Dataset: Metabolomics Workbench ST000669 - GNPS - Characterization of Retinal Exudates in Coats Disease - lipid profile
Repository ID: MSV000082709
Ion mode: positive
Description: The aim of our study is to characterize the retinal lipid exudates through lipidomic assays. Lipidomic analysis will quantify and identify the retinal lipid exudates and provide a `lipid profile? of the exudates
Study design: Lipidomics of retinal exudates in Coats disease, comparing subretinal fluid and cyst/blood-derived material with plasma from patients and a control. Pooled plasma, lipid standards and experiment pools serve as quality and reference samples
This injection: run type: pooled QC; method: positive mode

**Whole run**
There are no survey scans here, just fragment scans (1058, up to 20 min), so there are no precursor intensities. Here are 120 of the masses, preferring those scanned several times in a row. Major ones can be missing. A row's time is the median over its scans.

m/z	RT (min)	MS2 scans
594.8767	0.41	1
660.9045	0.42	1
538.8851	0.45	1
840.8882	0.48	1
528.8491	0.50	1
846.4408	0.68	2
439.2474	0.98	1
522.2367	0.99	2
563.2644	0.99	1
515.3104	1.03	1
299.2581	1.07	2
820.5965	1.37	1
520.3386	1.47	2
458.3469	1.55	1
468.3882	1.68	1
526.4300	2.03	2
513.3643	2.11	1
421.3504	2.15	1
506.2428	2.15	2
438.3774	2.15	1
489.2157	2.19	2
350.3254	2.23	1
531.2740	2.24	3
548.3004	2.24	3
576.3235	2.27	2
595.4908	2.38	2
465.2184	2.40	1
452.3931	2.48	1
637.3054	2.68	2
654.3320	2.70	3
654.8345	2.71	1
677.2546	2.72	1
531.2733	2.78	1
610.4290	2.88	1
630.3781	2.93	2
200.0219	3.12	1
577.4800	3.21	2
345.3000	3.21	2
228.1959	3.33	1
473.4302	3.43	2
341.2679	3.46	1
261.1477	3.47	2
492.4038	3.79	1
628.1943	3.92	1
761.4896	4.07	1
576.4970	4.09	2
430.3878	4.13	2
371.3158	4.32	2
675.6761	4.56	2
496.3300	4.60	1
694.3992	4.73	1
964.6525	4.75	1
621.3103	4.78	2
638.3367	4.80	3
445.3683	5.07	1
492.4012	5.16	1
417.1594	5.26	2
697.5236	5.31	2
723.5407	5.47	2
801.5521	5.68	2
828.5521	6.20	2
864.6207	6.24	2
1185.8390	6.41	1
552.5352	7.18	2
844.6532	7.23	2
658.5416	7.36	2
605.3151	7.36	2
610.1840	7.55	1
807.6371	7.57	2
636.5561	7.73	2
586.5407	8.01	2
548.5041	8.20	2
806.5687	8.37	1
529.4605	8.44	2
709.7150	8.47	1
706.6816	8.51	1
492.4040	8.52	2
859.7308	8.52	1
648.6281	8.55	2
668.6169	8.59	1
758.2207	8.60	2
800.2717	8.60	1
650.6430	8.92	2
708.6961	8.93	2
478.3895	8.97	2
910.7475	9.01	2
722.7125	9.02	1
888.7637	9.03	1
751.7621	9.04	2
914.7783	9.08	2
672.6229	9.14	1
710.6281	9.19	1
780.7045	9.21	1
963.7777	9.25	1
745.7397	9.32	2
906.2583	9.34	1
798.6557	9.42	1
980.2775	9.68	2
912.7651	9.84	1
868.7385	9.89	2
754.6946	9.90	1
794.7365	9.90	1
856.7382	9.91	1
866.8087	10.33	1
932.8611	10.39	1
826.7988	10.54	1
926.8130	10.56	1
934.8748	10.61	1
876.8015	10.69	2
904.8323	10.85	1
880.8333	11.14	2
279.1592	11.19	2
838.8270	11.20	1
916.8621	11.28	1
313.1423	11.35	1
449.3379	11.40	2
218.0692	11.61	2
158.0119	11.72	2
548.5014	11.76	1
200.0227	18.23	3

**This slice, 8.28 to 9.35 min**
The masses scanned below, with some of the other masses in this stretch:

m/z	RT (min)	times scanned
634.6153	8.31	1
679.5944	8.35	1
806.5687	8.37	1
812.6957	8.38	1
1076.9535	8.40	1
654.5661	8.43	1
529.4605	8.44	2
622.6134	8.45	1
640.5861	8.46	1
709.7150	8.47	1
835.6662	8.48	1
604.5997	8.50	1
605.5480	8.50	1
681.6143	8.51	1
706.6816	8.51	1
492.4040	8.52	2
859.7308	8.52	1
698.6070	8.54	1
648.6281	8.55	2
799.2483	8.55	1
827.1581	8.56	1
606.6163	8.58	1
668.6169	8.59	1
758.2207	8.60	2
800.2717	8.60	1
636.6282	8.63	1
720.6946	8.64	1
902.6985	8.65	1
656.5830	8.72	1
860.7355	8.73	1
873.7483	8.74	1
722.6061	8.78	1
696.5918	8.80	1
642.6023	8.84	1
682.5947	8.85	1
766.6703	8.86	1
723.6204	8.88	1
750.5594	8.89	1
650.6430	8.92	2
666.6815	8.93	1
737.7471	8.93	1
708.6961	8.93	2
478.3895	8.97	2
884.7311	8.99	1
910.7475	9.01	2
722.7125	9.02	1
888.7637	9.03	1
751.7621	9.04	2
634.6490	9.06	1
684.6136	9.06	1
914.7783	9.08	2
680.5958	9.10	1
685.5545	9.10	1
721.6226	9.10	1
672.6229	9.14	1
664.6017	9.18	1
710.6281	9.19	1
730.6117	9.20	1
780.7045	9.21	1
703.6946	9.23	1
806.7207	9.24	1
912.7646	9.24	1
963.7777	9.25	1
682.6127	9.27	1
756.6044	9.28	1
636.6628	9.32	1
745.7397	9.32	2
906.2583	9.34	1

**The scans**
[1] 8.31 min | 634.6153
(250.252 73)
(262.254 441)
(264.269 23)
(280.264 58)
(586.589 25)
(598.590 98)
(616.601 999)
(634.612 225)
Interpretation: Likely formula C41H79NO3 ([M+H]+, ion C41H80NO3+).
Peak assignments:
  250.252 = C17H32N+
  262.254 = C18H32N+
  280.264 = C18H34NO+
  598.590 = C41H76NO+ loss of 2 H2O
  616.601 = C41H78NO2+ loss of H2O
  634.612 = precursor

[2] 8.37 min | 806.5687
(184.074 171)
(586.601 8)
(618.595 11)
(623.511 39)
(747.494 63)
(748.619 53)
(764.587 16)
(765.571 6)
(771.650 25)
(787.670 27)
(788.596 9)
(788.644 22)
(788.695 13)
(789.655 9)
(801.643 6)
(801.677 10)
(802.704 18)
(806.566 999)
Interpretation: Probably PC 38:6, C46H80NO8P, as [M+H]+.
Peak assignments:
  184.074 = C5H15NO4P+
  618.595 = C44H76N+
  747.494 = C43H72O8P+ loss of C3H9N
  806.566 = precursor

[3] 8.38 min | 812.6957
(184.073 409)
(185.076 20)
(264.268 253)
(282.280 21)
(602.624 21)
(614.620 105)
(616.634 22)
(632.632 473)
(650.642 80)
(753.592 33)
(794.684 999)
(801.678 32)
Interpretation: Losses from the precursor: H2O to 794.684, C6H12O6 to 632.632.

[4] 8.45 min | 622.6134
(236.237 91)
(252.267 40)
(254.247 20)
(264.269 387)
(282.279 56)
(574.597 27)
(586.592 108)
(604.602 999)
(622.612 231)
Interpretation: Cer 18:1;O2/22:0, C40H79NO3, [M+H]+; ceramide by its class-specific fragments.
Peak assignments:
  236.237 = C16H30N+
  252.267 = C17H34N+
  264.269 = C18H34N+
  282.279 = C18H36NO+
  586.592 = C40H76NO+ loss of 2 H2O
  604.602 = C40H78NO2+ loss of H2O
  622.612 = precursor

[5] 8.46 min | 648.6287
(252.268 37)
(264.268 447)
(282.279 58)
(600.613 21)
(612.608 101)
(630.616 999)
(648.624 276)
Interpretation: ceramide; Cer 18:1;O2/24:1; C42H81NO3; [M+H]+.
Peak assignments:
  264.268 = C18H34N+
  282.279 = C18H36NO+
  612.608 = C42H78NO+ loss of 2 H2O
  630.616 = C42H80NO2+ loss of H2O
  648.624 = precursor

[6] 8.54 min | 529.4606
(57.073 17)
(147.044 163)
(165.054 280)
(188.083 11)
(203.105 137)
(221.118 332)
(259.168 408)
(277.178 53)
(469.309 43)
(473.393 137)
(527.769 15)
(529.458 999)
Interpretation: [M+H]+ of C35H60O3; a weak lead is CCCCCCCCCCCCCCCCCCOC(=O)C=Cc1cc(C(C)(C)C)c(O)c(C(C)(C)C)c1 or something close to it. Class: Fatty Acyls.
Peak assignments:
  147.044 = C9H7O2+
  165.054 = C9H9O3+
  221.118 = C13H17O3+
  259.168 = C17H23O2+
  277.178 = C17H25O3+
  529.458 = precursor

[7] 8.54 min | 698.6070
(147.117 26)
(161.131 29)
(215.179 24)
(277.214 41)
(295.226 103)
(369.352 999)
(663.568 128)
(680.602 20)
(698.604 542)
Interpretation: Likely formula C45H76O4 ([M+NH4]+, ion C45H80NO4+). Class: Steroids and steroid derivatives.
Peak assignments:
  295.226 = C18H31O3+
  369.352 = C27H45+
  663.568 = C45H75O3+ loss of H2O + NH3
  698.604 = precursor

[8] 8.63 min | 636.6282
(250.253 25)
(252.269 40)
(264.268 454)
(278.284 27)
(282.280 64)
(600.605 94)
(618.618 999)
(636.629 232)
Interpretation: ceramide; Cer 18:1;O2/23:0; C41H81NO3; [M+H]+.
Peak assignments:
  252.269 = C17H34N+
  264.268 = C18H34N+
  282.280 = C18H36NO+
  600.605 = C41H78NO+ loss of 2 H2O
  618.618 = C41H80NO2+ loss of H2O
  636.629 = precursor

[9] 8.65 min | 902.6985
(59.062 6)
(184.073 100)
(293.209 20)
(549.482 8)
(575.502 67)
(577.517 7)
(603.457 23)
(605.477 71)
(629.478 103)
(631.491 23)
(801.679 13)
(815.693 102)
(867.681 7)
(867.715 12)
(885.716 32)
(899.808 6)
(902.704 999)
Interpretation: Best ion formula, uncertain: C54H97NO7P+.

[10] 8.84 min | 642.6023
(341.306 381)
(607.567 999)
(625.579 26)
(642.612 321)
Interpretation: The fragments point to diacylglycerol: DG 18:0_18:0, C39H76O5, [M+NH4]+.
Peak assignments:
  341.306 = C21H41O3+
  607.567 = C39H75O4+ loss of H2O + NH3

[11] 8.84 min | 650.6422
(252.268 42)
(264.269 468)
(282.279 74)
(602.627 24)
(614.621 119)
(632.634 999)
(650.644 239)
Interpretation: Level 3: Cer 18:1;O2/24:0 | C42H83NO3 | [M+H]+. Double-bond positions are not determined.
Peak assignments:
  252.268 = C17H34N+
  264.269 = C18H34N+
  282.279 = C18H36NO+
  614.621 = C42H80NO+ loss of 2 H2O
  632.634 = C42H82NO2+ loss of H2O
  650.644 = precursor

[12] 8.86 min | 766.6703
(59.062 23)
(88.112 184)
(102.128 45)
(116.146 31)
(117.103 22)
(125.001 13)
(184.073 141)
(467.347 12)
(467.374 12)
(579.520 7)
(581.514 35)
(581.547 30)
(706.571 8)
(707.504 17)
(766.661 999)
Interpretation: Small ions: 117.103 C5H13N2O+, 102.128 C6H16N+, 88.112 C5H14N+.

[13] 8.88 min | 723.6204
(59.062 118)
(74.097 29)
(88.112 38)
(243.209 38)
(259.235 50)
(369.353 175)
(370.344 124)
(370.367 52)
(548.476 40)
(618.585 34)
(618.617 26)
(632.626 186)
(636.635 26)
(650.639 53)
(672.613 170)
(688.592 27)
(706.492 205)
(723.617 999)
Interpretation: Small ions: 88.112 C5H14N+, 74.097 C4H12N+.

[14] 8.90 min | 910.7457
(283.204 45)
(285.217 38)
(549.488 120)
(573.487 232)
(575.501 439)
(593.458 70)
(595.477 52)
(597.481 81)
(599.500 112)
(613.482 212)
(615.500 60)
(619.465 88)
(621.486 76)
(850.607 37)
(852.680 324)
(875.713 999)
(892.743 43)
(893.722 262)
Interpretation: Likely formula C57H96O7 ([M+NH4]+, ion C57H100NO7+). Class: Glycerolipids.
Peak assignments:
  283.204 = C20H27O+
  549.488 = C35H65O4+
  573.487 = C37H65O4+
  575.501 = C37H67O4+
  593.458 = C39H61O4+
  599.500 = C39H67O4+
  613.482 = C39H65O5+
  615.500 = C39H67O5+
  621.486 = C41H65O4+
  852.680 = C54H92O7+•
  875.713 = C57H95O6+ loss of H2O + NH3
  892.743 = C57H98NO6+ loss of H2O
  893.722 = C57H97O7+ loss of NH3

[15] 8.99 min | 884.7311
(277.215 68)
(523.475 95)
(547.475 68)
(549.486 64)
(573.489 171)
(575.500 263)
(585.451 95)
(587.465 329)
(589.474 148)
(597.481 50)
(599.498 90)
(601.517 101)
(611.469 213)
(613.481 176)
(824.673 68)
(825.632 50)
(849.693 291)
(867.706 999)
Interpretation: Likely formula C55H94O7 ([M+NH4]+, ion C55H98NO7+). Class: Glycerolipids.
Peak assignments:
  277.215 = C18H29O2+
  549.486 = C35H65O4+
  573.489 = C37H65O4+
  575.500 = C37H67O4+
  585.451 = C37H61O5+
  587.465 = C37H63O5+
  589.474 = C36H63NO5+•
  601.517 = C39H69O4+
  611.469 = C39H63O5+
  613.481 = C39H65O5+
  824.673 = C52H90NO6+ loss of C3H8O
  849.693 = C55H93O6+ loss of H2O + NH3
  867.706 = C55H95O7+ loss of NH3

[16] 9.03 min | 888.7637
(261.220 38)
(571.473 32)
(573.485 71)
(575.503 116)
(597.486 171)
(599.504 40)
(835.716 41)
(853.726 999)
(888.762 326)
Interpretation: Likely formula C55H98O7 ([M+NH4]+, ion C55H102NO7+). Class: Glycerolipids.
Peak assignments:
  573.485 = C37H65O4+
  575.503 = C37H67O4+
  835.716 = C55H95O5+ loss of 2 H2O + NH3
  853.726 = C55H97O6+ loss of H2O + NH3
  888.762 = precursor

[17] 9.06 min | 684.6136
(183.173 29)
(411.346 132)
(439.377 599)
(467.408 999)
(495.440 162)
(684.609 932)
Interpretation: Level 3: TG 38:0 | C41H78O6 | [M+NH4]+.
Peak assignments:
  411.346 = C25H47O4+
  439.377 = C27H51O4+
  467.408 = C29H55O4+
  495.440 = C31H59O4+
  684.609 = precursor

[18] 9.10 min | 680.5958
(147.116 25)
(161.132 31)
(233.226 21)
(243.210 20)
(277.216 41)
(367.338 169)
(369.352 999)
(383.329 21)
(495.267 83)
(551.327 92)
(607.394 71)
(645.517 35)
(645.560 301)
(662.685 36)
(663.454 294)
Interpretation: Likely formula C45H74O3 ([M+NH4]+, ion C45H78NO3+). Class: Steroids and steroid derivatives.
Peak assignments:
  277.216 = C18H29O2+
  367.338 = C27H43+
  369.352 = C27H45+
  645.560 = C45H73O2+ loss of H2O + NH3

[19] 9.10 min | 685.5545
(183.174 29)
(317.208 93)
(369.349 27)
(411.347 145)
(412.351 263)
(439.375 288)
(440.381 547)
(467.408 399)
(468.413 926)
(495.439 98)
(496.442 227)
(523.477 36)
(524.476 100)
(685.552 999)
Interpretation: Elutes with scan 18, and the two masses fit one molecule, C45H74O3, as [M+NH4]+ there and [M+Na]+ here. The ion is then C45H74NaO3+.

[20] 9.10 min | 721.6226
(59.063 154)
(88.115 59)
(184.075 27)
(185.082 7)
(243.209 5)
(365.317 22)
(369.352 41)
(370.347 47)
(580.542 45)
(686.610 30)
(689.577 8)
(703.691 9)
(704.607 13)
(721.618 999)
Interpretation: The ion is C47H81N2O3+. This ion alone may not settle the call.

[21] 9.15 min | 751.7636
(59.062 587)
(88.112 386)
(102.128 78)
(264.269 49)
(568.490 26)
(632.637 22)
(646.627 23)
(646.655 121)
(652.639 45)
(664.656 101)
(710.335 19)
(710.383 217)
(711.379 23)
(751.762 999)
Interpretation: Small ions: 102.128 C6H16N+, 88.112 C5H14N+.

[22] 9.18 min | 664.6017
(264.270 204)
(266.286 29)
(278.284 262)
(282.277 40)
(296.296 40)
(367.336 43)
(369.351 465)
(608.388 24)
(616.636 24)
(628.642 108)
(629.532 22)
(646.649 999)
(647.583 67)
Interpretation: The ion is C45H78NO2+.

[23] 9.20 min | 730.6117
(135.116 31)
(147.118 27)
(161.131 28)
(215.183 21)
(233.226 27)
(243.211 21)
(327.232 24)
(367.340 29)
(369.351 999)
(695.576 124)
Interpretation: Probably CE 22:6;O, C49H76O3, as [M+NH4]+.
Peak assignments:
  369.351 = C27H45+
  695.576 = C49H75O2+ loss of H2O + NH3

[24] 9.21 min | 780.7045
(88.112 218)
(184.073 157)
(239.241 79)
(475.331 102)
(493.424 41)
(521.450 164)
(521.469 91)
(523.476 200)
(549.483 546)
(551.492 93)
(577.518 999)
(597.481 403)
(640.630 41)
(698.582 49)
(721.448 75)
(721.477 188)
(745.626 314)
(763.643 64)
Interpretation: The ion is C48H94NO6+.

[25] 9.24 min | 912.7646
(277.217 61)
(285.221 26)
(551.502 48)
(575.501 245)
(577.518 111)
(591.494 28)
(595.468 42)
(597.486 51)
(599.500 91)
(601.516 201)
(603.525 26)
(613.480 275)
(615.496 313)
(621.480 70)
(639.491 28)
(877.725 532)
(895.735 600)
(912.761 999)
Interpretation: Best ion formula, uncertain: C57H102NO7+.
Peak assignments:
  277.217 = C18H29O2+
  285.221 = C20H29O+
  551.502 = C35H67O4+
  575.501 = C37H67O4+
  577.518 = C37H69O4+
  591.494 = C37H67O5+
  595.468 = C39H63O4+
  597.486 = C39H65O4+
  599.500 = C39H67O4+
  601.516 = C39H69O4+
  613.480 = C39H65O5+
  615.496 = C39H67O5+
  877.725 = C57H97O6+ loss of H2O + NH3
  895.735 = C57H99O7+ loss of NH3
  912.761 = precursor

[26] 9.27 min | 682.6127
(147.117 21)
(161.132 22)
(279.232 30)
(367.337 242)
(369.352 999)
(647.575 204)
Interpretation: Lipid CE 18:2;O (C45H76O3, [M+NH4]+); chains and positions are not fixed.
Peak assignments:
  367.337 = C27H43+
  369.352 = C27H45+
  647.575 = C45H75O2+ loss of H2O + NH3

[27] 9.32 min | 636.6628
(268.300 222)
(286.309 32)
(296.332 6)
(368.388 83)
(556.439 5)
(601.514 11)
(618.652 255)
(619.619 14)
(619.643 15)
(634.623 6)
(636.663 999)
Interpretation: [M+H]+ of C42H85NO2; a weak lead is N-[(2S,3R)-3-hydroxyoctadecan-2-yl]tetracosanamide, CCCCCCCCCCCCCCCCCCCCCCCC(=O)NC(C)C(O)CCCCCCCCCCCCCCC or something close to it.
Peak assignments:
  268.300 = C18H38N+
  286.309 = C18H40NO+
  368.388 = C24H50NO+
  618.652 = C42H84NO+ loss of H2O
  619.643 = C42H83O2+ loss of NH3
  636.663 = precursor

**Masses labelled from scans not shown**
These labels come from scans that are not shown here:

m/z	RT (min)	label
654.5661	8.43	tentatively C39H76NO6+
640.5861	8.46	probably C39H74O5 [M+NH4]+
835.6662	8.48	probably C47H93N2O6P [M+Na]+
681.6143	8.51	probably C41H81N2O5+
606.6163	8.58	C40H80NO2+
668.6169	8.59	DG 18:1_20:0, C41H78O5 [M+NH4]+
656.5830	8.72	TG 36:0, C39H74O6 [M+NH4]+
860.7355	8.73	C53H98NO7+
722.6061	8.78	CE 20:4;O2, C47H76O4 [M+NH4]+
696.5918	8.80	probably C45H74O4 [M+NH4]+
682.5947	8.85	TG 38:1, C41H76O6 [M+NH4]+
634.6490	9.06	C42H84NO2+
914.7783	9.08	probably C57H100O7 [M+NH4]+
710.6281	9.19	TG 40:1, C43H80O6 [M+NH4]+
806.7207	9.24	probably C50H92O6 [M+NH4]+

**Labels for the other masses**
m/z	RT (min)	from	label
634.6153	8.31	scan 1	probably C41H79NO3 [M+H]+
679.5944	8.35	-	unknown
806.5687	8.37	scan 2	likely PC 38:6, C46H80NO8P [M+H]+
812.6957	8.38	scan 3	unknown
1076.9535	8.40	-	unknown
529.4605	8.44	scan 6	tentatively CCCCCCCCCCCCCCCCCCOC(=O)C=Cc1cc(C(C)(C)C)c(O)c(C(C)(C)C)c1 or an isomer, C35H60O3 [M+H]+, usually a lab contaminant
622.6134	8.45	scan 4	Cer 18:1;O2/22:0, C40H79NO3 [M+H]+
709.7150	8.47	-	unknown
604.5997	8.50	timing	probably [M+H-H2O]+ of the molecule that gives 622.6134 (Cer 18:1;O2/22:0)
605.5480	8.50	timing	probably [M+H-H2O]+ of the molecule that gives 640.5861 (C39H74O5)
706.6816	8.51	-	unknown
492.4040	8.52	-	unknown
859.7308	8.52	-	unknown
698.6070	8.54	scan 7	probably C45H76O4 [M+NH4]+
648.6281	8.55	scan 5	Cer 18:1;O2/24:1, C42H81NO3 [M+H]+
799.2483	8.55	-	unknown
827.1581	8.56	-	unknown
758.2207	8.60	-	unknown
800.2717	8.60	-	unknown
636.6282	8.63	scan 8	Cer 18:1;O2/23:0, C41H81NO3 [M+H]+
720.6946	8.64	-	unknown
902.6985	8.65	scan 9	tentatively C54H97NO7P+
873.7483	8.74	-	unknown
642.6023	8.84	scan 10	DG 18:0_18:0, C39H76O5 [M+NH4]+
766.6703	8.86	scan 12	unknown
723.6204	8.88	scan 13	unknown
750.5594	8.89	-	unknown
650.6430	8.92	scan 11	Cer 18:1;O2/24:0, C42H83NO3 [M+H]+
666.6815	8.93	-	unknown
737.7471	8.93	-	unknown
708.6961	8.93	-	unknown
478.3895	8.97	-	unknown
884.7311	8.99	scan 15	probably C55H94O7 [M+NH4]+
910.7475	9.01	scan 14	probably C57H96O7 [M+NH4]+
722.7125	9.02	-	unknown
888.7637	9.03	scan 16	probably C55H98O7 [M+NH4]+
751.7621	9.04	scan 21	unknown
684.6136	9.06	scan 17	TG 38:0, C41H78O6 [M+NH4]+
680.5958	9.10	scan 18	probably C45H74O3 [M+NH4]+
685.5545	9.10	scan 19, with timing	probably [M+Na]+ of the molecule that gives 680.5958 (C45H74O3)
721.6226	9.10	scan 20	probably C47H81N2O3+
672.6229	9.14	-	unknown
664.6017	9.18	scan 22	probably C45H78NO2+
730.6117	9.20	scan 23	likely CE 22:6;O, C49H76O3 [M+NH4]+
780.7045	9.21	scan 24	probably C48H94NO6+
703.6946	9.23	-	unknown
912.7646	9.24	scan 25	tentatively C57H102NO7+
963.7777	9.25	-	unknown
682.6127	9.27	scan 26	CE 18:2;O, C45H76O3 [M+NH4]+
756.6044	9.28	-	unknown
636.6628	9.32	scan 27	tentatively N-[(2S,3R)-3-hydroxyoctadecan-2-yl]tetracosanamide or an isomer, C42H85NO2 [M+H]+
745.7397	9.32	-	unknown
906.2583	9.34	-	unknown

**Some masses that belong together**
- At 8.45 min, 2 masses probably come from one molecule, Cer 18:1;O2/22:0 (C40H79NO3): 622.6134 [M+H]+ and 604.5997 [M+H-H2O]+.
- At 8.46 min, 2 masses probably come from one molecule, C39H74O5: 640.5861 [M+NH4]+ and 605.5480 [M+H-H2O]+.
- At 9.10 min, 2 masses probably come from one molecule, C45H74O3: 680.5958 [M+NH4]+ and 685.5545 [M+Na]+.